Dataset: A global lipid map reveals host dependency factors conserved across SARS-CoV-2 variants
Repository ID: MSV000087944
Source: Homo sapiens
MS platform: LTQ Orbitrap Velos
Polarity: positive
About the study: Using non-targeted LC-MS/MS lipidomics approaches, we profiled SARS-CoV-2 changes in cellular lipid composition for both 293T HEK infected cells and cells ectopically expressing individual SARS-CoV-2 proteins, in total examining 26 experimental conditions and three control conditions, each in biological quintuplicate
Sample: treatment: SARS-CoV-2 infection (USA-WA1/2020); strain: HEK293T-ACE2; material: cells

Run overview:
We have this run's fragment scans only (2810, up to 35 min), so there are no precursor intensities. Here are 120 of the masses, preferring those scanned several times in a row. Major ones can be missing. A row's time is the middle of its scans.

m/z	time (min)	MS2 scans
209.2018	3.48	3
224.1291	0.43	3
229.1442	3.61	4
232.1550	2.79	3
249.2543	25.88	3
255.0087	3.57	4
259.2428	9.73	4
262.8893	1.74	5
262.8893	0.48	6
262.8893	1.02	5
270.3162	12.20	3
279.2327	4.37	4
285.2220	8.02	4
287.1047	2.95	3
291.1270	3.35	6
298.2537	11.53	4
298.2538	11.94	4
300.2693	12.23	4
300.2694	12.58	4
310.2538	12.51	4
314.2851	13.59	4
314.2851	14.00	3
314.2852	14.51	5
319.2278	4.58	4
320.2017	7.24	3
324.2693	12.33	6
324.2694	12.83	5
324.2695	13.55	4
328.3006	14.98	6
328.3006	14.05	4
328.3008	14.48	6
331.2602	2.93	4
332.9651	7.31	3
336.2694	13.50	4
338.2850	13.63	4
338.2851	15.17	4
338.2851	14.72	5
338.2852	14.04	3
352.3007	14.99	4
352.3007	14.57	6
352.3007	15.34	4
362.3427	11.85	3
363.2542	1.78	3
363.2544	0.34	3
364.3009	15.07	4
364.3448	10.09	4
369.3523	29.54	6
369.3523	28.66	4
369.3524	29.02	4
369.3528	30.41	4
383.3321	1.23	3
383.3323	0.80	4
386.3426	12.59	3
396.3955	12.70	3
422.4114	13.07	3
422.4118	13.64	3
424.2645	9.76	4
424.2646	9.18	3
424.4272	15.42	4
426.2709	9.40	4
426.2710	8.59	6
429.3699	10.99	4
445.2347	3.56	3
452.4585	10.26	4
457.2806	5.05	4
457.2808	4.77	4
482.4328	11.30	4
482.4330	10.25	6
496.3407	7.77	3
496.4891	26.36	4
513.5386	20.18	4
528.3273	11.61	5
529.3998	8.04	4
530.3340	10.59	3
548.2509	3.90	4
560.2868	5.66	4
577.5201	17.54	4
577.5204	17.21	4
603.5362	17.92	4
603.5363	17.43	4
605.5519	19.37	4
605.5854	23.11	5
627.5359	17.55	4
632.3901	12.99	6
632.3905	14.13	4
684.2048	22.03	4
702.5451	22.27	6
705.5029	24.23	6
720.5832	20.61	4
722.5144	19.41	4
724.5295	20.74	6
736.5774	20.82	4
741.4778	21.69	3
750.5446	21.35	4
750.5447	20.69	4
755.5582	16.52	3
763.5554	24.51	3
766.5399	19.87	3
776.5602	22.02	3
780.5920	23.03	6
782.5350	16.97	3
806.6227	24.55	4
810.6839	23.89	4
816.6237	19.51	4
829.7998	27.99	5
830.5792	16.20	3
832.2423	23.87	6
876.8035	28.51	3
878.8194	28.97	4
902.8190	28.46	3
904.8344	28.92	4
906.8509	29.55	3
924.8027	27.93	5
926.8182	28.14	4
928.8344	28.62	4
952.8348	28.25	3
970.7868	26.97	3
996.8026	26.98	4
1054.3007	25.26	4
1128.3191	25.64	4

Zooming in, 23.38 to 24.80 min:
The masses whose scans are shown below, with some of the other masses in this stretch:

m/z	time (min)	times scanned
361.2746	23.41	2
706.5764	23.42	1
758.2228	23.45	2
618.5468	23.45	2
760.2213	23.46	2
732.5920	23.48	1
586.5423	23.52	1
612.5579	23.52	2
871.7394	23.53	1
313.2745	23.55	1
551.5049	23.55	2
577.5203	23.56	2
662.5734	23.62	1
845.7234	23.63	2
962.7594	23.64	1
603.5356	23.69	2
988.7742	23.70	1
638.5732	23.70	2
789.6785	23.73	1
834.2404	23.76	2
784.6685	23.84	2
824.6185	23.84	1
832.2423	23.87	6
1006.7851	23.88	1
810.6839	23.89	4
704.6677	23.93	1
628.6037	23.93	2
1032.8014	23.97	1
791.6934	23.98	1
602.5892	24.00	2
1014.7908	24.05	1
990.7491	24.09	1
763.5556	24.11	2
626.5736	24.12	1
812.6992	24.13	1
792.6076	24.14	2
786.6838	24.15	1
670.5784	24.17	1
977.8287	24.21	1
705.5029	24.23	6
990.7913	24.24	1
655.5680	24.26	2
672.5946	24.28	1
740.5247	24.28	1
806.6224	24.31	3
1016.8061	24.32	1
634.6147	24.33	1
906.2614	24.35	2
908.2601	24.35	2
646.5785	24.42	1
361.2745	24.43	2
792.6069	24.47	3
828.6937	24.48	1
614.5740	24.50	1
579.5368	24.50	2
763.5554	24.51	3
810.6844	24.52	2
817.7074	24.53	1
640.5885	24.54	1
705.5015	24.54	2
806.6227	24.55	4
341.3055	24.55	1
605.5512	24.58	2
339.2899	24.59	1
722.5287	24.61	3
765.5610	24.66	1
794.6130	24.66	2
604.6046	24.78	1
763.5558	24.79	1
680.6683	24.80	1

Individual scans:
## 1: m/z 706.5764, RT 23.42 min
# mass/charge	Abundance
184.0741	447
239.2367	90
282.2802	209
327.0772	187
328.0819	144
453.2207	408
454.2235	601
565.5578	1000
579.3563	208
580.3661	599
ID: Composition C39H81NO7P+; not identified further.

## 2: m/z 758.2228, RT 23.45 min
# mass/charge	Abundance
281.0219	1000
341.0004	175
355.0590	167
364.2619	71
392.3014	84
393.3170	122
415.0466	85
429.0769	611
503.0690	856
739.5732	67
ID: Likely siloxane background ion. This scan alone may not settle the call. (p = 0.93)

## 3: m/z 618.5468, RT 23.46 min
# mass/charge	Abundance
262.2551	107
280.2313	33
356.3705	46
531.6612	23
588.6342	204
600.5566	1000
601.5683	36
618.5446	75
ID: Best ion formula, uncertain: C39H72NO4+. This scan alone may not settle the call. Some main peaks are unassigned, so the spectrum may be mixed.

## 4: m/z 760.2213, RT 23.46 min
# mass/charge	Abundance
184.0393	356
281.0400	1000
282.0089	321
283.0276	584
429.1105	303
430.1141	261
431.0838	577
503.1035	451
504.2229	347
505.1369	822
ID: Likely siloxane background ion. This scan alone may not settle the call. (p = 0.93)

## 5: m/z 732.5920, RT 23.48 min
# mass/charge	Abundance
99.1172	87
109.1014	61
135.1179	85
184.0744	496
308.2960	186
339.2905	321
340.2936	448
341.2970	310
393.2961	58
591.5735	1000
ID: Best ion formula, uncertain: C41H83NO7P+. (p = 0.81). Class: Glycerophospholipids.
Peak assignments: 99.1172 = C7H15+; 109.1014 = C8H13+; 135.1179 = C10H15+; 184.0744 = C5H15NO4P+; 308.2960 = C20H38NO+; 339.2905 = C21H39O3+; 591.5735 = C39H75O3+

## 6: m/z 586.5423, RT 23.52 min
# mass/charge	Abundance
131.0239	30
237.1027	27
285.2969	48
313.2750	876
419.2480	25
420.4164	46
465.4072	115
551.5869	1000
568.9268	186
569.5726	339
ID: Composition C35H72NO5+; not identified further. Some main peaks are unassigned, so the spectrum may be mixed.

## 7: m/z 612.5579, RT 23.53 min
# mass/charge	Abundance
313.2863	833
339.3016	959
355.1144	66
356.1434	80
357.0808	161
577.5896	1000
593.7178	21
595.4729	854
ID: Composition C37H74NO5+; not identified further. This scan alone may not settle the call. Some main peaks are unassigned, so the spectrum may be mixed.

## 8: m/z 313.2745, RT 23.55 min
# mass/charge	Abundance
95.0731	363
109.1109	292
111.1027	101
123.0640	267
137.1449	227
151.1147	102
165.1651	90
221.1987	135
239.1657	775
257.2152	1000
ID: Best ion formula, uncertain: C19H37O3+. This scan alone may not settle the call. Some main peaks are unassigned, so the spectrum may be mixed.

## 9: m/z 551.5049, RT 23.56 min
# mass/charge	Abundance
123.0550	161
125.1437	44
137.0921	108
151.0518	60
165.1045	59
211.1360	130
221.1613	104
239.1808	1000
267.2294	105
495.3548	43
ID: Best ion formula, uncertain: C35H67O4+. This scan alone may not settle the call. (p = 0.69).
Peak assignments: 239.1808 = C18H23+

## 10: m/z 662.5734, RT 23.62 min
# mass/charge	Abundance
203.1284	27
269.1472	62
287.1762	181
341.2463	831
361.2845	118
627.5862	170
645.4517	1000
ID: Best ion formula, uncertain: C41H76NO5+. This scan alone may not settle the call. Some main peaks are unassigned, so the spectrum may be mixed.

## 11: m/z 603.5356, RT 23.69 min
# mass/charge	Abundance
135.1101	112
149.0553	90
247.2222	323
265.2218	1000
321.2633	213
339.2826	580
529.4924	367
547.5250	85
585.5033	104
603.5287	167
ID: Composition C39H71O4+; not identified further. This scan alone may not settle the call. Some main peaks are unassigned, so the spectrum may be mixed.

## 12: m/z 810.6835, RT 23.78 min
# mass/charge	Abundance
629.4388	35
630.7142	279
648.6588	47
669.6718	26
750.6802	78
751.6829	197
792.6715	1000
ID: Likely the lipid HexCer 42:2;O2 (C48H91NO8, [M+H]+). (p = 0.90).
Peak assignments: 751.6829 = C47H91O6+; 792.6715 = C48H90NO7+

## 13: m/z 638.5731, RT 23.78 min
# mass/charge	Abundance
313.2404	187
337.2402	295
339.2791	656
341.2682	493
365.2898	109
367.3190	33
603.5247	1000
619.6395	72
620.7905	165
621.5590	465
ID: Best ion formula, uncertain: C39H76NO5+.

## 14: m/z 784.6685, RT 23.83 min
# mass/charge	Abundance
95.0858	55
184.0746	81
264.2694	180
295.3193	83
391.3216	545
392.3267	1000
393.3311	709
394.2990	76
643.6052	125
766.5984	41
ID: Composition C46H90NO8+; not identified further.

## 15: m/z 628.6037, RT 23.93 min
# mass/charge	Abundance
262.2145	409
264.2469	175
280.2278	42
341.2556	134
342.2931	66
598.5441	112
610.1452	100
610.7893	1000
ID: Composition C42H78NO2+; not identified further. This scan alone may not settle the call. Some main peaks are unassigned, so the spectrum may be mixed.

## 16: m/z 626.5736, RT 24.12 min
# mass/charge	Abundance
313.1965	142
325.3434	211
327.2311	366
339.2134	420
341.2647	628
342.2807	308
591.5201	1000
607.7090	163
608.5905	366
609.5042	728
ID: Best ion formula, uncertain: C38H76NO5+. This scan alone may not settle the call.

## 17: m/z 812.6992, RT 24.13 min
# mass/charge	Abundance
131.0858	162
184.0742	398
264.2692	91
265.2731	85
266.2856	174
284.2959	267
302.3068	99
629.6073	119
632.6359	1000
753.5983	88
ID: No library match. Formula: undetermined. Precursor loses C6H12O6 to 632.6359. Low-mass fragments fit 131.0858 C10H11+.

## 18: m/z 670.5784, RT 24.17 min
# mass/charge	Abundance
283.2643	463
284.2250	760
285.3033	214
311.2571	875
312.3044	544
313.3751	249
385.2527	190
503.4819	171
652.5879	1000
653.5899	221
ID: Best ion formula, uncertain: C43H76NO4+. This scan alone may not settle the call.

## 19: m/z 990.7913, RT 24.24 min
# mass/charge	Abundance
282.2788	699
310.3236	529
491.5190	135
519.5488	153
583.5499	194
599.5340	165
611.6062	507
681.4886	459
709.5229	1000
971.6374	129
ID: Best ion formula, uncertain: C59H109NO8P+. This scan alone may not settle the call.

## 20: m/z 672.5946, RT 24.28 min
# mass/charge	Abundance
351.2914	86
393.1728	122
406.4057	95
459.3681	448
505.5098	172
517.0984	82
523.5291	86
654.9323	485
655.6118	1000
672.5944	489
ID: Best ion formula, uncertain: C43H78NO4+. This scan alone may not settle the call.

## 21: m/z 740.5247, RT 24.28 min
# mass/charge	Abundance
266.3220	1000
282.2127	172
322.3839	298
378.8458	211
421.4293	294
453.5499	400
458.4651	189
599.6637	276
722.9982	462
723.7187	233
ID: Best ion formula, uncertain: C41H75NO8P+. Some main peaks are unassigned, so the spectrum may be mixed.

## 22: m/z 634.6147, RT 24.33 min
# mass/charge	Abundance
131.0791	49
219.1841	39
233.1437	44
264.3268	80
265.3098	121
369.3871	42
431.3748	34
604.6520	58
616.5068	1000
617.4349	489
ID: Best ion formula, uncertain: C41H80NO3+. This scan alone may not settle the call. Some main peaks are unassigned, so the spectrum may be mixed.

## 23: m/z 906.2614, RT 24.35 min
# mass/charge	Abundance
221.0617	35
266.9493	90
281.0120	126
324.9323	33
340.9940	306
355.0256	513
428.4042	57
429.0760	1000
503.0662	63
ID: Likely siloxane background ion. This scan alone may not settle the call. (p = 0.93)

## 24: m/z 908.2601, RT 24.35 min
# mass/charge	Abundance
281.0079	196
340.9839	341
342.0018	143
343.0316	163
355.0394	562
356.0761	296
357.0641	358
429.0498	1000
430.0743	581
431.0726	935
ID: Likely siloxane background ion. This scan alone may not settle the call. (p = 0.93)

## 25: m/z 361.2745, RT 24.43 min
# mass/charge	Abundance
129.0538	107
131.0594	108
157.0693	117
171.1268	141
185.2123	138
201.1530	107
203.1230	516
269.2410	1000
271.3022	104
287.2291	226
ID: Composition C23H37O3+; not identified further. This scan alone may not settle the call. Some main peaks are unassigned, so the spectrum may be mixed.

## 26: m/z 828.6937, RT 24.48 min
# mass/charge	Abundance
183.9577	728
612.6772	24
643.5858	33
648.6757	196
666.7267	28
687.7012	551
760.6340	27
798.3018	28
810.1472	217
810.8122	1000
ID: Best ion formula, uncertain: C48H94NO9+. This scan alone may not settle the call. Some main peaks are unassigned, so the spectrum may be mixed.

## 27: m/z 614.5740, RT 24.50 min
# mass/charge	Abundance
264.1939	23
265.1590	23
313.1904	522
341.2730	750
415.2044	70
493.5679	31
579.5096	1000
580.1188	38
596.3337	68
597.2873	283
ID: Best ion formula, uncertain: C37H76NO5+. This scan alone may not settle the call. Some main peaks are unassigned, so the spectrum may be mixed.

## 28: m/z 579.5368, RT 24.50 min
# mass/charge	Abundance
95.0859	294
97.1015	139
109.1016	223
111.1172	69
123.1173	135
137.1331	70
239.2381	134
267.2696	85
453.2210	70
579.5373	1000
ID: Best ion formula, uncertain: C37H71O4+.
Peak assignments: 95.0859 = C7H11+; 97.1015 = C7H13+; 109.1016 = C8H13+; 111.1172 = C8H15+; 123.1173 = C9H15+; 137.1331 = C10H17+; 239.2381 = C16H31O+; 267.2696 = C18H35O+; 579.5373 = C37H71O4+ (precursor)

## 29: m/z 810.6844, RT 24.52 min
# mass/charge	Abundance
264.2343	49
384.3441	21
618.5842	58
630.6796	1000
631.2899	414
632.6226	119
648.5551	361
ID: Composition C48H92NO8+; not identified further. This scan alone may not settle the call.

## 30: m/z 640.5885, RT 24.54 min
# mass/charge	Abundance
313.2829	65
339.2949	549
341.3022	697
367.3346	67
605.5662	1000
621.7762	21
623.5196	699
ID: Composition C39H78NO5+; not identified further. This scan alone may not settle the call. Some main peaks are unassigned, so the spectrum may be mixed.

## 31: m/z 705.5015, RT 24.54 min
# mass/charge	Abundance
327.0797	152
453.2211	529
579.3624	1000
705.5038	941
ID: Best ion formula, uncertain: C45H70O4P+. This scan alone may not settle the call. (p = 0.81).
Chance of each structure for C45H69O4P [M+H]+: 0.25 tris(2-nonylphenyl) phosphate, CCCCCCCCCc1ccccc1OP(=O)(Oc1ccccc1CCCCCCCCC)Oc1ccccc1CCCCCCCCC; 0.03 tris(4-nonylphenyl) phosphate, CCCCCCCCCc1ccc(OP(=O)(Oc2ccc(CCCCCCCCC)cc2)Oc2ccc(CCCCCCCCC)cc2)cc1; 0.72 something else
Peak assignments: 327.0797 = C18H16O4P+; 453.2211 = C27H34O4P+; 579.3624 = C36H52O4P+; 705.5038 = C45H70O4P+ (precursor)

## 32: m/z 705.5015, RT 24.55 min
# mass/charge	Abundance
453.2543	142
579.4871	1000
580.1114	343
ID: Best ion formula, uncertain: C45H70O4P+. This scan alone may not settle the call.

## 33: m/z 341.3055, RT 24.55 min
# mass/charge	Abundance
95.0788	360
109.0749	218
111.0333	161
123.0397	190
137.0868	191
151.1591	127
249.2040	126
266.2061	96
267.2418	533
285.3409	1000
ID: Best ion formula, uncertain: C21H41O3+. This scan alone may not settle the call. Some main peaks are unassigned, so the spectrum may be mixed.

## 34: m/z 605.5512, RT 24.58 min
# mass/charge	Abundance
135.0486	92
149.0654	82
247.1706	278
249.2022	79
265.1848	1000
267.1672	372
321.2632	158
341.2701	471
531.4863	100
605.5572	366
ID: Composition C39H73O4+; not identified further. This scan alone may not settle the call. Some main peaks are unassigned, so the spectrum may be mixed.

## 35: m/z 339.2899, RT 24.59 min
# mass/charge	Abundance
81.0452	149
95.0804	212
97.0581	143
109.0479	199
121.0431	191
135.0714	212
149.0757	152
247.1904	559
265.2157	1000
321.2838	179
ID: Composition C21H39O3+; not identified further. This scan alone may not settle the call. Some main peaks are unassigned, so the spectrum may be mixed.

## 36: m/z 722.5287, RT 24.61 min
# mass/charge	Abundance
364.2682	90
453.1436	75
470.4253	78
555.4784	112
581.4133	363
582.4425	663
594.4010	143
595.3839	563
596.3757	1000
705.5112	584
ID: Best ion formula, uncertain: C45H73NO4P+. This ion alone may not settle the call.

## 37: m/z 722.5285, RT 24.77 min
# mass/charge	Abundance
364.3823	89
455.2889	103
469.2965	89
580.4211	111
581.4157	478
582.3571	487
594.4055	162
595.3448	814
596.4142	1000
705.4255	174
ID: Best ion formula, uncertain: C45H73NO4P+. This ion alone may not settle the call. Some main peaks are unassigned, so the spectrum may be mixed.

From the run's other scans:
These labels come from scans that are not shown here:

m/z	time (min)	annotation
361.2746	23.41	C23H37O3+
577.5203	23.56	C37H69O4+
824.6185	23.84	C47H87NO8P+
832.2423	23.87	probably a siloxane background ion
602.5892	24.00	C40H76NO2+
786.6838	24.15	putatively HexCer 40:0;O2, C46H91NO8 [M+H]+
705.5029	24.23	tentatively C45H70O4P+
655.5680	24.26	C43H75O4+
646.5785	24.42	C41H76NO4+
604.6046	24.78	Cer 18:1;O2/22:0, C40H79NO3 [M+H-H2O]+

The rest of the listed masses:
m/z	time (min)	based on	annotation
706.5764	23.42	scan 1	probably C39H81NO7P+
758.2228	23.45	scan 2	probably a siloxane background ion
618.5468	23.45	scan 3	tentatively C39H72NO4+ (the spectrum may be mixed)
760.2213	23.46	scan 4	probably a siloxane background ion
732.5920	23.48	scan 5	tentatively C41H83NO7P+
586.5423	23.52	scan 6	probably C35H72NO5+ (the spectrum may be mixed)
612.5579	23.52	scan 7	probably C37H74NO5+ (the spectrum may be mixed)
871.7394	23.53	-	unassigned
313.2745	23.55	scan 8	tentatively C19H37O3+ (the spectrum may be mixed)
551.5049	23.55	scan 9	tentatively C35H67O4+
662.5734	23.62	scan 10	tentatively C41H76NO5+ (the spectrum may be mixed)
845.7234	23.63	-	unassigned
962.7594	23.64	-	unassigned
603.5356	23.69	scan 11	probably C39H71O4+ (the spectrum may be mixed)
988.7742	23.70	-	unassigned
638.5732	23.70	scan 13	tentatively C39H76NO5+
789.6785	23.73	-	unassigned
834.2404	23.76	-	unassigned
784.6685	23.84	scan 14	probably C46H90NO8+
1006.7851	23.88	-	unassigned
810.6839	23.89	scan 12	likely HexCer 42:2;O2, C48H91NO8 [M+H]+
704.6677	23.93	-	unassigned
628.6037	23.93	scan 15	probably C42H78NO2+ (the spectrum may be mixed)
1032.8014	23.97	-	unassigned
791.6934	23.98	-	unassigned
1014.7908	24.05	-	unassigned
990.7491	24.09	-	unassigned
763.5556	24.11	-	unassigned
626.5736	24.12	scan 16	tentatively C38H76NO5+
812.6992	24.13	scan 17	unassigned
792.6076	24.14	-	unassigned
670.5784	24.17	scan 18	tentatively C43H76NO4+
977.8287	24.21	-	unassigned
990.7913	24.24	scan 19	tentatively C59H109NO8P+
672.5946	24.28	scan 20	tentatively C43H78NO4+
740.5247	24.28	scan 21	tentatively C41H75NO8P+ (the spectrum may be mixed)
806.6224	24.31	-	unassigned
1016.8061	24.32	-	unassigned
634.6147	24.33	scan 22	tentatively C41H80NO3+ (the spectrum may be mixed)
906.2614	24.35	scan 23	probably a siloxane background ion
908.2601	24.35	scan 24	probably a siloxane background ion
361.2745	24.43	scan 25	probably C23H37O3+ (the spectrum may be mixed)
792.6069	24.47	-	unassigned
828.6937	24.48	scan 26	tentatively C48H94NO9+ (the spectrum may be mixed)
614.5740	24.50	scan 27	tentatively C37H76NO5+ (the spectrum may be mixed)
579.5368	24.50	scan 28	tentatively C37H71O4+
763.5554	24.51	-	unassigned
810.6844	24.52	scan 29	probably C48H92NO8+
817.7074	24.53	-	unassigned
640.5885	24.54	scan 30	probably C39H78NO5+ (the spectrum may be mixed)
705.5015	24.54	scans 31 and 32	tentatively C45H70O4P+
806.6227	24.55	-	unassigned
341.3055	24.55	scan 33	tentatively C21H41O3+ (the spectrum may be mixed)
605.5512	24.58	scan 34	probably C39H73O4+ (the spectrum may be mixed)
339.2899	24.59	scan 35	probably C21H39O3+ (the spectrum may be mixed)
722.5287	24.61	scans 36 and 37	tentatively C45H73NO4P+
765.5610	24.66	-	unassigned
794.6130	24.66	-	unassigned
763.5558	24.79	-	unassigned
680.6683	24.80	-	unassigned